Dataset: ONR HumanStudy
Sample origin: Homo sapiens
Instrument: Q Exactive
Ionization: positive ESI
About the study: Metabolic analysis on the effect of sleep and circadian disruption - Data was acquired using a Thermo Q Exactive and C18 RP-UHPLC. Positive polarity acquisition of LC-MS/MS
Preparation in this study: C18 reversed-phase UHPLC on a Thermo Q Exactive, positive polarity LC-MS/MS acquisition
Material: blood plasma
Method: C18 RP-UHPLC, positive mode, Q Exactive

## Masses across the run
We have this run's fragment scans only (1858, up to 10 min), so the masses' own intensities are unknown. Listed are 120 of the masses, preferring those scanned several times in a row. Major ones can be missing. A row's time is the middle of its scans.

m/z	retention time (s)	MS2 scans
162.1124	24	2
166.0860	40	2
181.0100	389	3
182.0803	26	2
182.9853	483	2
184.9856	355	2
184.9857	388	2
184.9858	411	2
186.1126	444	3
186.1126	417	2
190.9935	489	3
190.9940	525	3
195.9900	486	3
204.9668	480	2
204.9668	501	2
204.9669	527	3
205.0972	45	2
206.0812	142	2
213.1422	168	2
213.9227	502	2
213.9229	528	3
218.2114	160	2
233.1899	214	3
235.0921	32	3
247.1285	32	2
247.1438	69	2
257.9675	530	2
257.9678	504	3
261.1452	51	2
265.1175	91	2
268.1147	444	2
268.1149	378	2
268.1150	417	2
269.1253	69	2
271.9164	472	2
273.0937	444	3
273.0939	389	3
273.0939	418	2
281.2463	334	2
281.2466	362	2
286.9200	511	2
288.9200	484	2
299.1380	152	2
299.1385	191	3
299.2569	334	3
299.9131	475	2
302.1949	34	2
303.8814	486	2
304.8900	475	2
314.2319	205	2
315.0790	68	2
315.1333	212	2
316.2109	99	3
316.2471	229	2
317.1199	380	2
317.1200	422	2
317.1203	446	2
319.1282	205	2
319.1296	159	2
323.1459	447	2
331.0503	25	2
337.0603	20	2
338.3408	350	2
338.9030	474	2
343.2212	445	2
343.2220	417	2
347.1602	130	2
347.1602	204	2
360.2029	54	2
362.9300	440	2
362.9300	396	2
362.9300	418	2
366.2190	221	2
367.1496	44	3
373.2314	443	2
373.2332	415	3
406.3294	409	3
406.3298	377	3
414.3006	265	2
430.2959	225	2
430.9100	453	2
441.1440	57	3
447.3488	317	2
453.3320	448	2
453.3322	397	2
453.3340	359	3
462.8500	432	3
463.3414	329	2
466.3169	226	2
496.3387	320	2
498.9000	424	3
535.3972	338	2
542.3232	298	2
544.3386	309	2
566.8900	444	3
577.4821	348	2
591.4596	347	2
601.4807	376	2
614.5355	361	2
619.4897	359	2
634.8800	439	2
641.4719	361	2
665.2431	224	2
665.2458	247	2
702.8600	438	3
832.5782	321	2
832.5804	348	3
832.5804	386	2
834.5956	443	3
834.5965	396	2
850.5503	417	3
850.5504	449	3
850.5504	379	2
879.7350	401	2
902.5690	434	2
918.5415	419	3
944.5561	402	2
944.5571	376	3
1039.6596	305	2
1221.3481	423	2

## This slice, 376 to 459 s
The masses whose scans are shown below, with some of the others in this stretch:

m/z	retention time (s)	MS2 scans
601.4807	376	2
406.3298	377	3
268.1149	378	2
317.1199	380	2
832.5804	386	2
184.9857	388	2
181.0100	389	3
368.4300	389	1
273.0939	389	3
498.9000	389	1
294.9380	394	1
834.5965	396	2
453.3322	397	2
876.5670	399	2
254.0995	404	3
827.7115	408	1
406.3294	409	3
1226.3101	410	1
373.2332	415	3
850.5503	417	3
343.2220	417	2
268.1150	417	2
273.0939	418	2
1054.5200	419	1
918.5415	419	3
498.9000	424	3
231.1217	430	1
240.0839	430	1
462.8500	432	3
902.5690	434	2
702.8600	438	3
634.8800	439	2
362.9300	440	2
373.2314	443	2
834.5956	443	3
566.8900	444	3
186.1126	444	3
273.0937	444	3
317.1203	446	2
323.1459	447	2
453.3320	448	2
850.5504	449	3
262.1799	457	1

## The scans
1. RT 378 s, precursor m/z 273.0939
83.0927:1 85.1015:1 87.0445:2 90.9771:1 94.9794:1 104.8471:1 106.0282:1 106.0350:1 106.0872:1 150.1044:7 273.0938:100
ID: Tentative composition C10H18NaO7+. This ion alone may not settle the call.
Peak assignments: 85.1015 C6H13+ (loss of C4H5NaO7); 87.0445 C4H7O2+ (loss of C6H11NaO5); 273.0938 C10H18NaO7+ precursor

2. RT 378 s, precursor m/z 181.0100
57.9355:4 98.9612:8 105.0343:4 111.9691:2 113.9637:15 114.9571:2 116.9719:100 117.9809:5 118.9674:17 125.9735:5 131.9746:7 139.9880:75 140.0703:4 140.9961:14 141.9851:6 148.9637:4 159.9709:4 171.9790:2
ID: Likely inorganic or metal-containing ion. This scan alone may not settle the call.

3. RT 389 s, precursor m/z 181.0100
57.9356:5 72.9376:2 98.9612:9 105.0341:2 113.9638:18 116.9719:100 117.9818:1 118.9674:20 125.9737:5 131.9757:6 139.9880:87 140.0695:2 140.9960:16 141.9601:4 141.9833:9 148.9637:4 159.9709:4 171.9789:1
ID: Likely inorganic or metal-containing ion. This scan alone may not settle the call.

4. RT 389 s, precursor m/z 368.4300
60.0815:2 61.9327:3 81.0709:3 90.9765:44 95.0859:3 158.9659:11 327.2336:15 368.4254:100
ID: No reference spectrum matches. No confident formula. Small ions: 95.0859 C7H11+, 81.0709 C6H9+.

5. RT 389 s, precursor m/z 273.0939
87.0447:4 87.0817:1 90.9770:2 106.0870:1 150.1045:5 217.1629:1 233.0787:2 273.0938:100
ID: Tentative composition C10H18NaO7+. This ion alone may not settle the call.
Peak assignments: 87.0447 C4H7O2+ (loss of C6H11NaO5); 273.0938 C10H18NaO7+ precursor

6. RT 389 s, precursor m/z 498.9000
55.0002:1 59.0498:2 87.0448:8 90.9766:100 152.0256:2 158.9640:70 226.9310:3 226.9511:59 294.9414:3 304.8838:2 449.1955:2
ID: Likely salt cluster ion.

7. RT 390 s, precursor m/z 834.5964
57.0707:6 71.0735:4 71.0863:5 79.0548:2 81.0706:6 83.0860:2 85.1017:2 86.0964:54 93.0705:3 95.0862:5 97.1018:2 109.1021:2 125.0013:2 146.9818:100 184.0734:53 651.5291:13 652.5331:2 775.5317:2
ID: C46H86NNaO8P+; most likely C46H86NO8P as [M+Na]+. No structure assigned.
Peak assignments: 57.0707 C4H9+; 71.0863 C5H11+; 81.0706 C6H9+; 86.0964 C5H12N+; 95.0862 C7H11+; 146.9818 C2H5NaO4P+

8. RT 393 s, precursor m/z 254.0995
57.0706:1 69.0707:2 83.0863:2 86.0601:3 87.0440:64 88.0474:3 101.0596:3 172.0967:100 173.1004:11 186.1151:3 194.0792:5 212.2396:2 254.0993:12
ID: [M+Na]+ of C10H17NO5; best candidate, uncertain: 2-[acetyl(2-acetyloxyethyl)amino]ethyl acetate, CC(=O)OCCN(CCOC(C)=O)C(C)=O. Class: Carboxylic acids and derivatives.
Peak assignments: 87.0440 C4H7O2+ (loss of C6H10NNaO3); 172.0967 C8H14NO3+ (loss of C2H3NaO2); 194.0792 C8H13NNaO3+ (loss of C2H4O2); 254.0993 C10H17NNaO5+ precursor
Possible structures for C10H17NO5 [M+Na]+ (probability): 2-[acetyl(2-acetyloxyethyl)amino]ethyl acetate, CC(=O)OCCN(CCOC(C)=O)C(C)=O (0.65); none of these (0.35)

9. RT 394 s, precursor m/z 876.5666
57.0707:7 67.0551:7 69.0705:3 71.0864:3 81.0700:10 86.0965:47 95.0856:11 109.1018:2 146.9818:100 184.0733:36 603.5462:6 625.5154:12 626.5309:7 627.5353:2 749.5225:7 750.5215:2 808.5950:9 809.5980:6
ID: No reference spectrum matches. No confident formula. Small ions: 95.0856 C7H11+, 86.0965 C5H12N+, 81.0700 C6H9+, 67.0551 C5H7+, 57.0707 C4H9+.

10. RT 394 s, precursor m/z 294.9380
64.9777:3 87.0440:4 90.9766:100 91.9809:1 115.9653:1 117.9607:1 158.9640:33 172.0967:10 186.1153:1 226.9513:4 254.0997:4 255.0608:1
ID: Likely salt cluster ion.

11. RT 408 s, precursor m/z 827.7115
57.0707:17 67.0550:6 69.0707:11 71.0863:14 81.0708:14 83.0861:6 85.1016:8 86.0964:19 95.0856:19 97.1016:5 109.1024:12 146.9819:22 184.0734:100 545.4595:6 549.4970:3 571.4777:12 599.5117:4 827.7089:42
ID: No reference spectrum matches. No confident formula. Small ions: 95.0856 C7H11+, 86.0964 C5H12N+, 85.1016 C6H13+, 83.0861 C6H11+, 81.0708 C6H9+, 71.0863 C5H11+, 69.0707 C5H9+, 67.0550 C5H7+, 57.0707 C4H9+.

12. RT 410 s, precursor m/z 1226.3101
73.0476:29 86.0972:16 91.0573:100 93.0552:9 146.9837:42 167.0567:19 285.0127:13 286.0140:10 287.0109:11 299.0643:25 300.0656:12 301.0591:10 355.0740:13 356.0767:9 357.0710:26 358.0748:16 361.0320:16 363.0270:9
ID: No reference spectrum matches. No confident formula. Small ions: 93.0552 C3H9O3+, 86.0972 C5H12N+. Commonly read as 86.0972 (leucine or isoleucine immonium), though other structures fit.

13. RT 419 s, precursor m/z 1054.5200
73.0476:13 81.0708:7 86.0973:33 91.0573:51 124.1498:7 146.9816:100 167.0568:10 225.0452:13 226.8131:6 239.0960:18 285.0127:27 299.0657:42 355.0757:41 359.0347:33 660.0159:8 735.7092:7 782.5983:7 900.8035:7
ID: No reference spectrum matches. No confident formula. Small ions: 86.0973 C5H12N+, 81.0708 C6H9+. Commonly read as 86.0973 (leucine or isoleucine immonium), though other structures fit.

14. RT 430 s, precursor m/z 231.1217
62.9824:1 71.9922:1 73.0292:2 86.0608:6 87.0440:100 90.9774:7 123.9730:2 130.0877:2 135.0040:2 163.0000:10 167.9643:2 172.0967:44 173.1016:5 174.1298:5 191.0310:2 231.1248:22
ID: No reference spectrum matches. No confident formula. Small ions: 87.0440 C4H7O2+, 86.0608 C4H8NO+.

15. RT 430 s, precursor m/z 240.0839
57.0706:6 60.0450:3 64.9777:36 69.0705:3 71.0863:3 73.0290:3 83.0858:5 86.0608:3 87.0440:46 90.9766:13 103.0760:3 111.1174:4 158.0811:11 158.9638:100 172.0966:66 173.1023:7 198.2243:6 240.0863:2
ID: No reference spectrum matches. No confident formula. Small ions: 87.0440 C4H7O2+, 57.0706 C4H9+.

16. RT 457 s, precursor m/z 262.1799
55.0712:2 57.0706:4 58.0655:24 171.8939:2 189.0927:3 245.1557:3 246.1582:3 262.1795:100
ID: Tentative composition C16H24NO2+. This scan alone may not settle the call.
Peak assignments: 57.0706 C4H9+; 58.0655 C3H8N+; 262.1795 C16H24NO2+ precursor
Possible structures for C16H25NO3 [M+H-H2O]+ (probability): Axomadol, COc1cccc(C2(O)CC(O)CCC2CN(C)C)c1 (0.17); none of these (0.83)

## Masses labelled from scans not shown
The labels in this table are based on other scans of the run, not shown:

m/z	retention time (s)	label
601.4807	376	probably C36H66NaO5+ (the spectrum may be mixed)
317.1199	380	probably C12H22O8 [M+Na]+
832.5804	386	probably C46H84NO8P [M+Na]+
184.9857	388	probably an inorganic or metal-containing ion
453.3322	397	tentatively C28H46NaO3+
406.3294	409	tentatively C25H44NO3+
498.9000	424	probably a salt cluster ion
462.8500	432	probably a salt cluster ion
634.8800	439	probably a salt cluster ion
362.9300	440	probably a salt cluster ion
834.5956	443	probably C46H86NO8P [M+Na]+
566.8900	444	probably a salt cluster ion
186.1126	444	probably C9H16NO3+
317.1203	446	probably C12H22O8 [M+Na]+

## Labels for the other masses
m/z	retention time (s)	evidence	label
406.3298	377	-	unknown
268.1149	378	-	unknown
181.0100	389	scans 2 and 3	probably an inorganic or metal-containing ion
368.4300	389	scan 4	unknown
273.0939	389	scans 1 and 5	tentatively C10H18NaO7+
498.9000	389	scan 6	probably a salt cluster ion
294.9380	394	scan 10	probably a salt cluster ion
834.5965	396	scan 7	probably C46H86NO8P [M+Na]+
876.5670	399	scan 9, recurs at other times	unknown (perhaps background, or a peak's tail)
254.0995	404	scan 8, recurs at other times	tentatively 2-[acetyl(2-acetyloxyethyl)amino]ethyl acetate, C10H17NO5 [M+Na]+, usually a lab contaminant (perhaps background, or a peak's tail)
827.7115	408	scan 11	unknown
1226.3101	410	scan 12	unknown
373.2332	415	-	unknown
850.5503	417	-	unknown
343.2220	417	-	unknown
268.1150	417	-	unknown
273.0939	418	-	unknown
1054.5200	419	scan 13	unknown
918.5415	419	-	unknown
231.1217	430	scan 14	unknown
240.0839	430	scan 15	unknown
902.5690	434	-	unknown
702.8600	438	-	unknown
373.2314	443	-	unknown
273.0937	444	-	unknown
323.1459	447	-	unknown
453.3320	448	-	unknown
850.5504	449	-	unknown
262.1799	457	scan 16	tentatively C16H24NO2+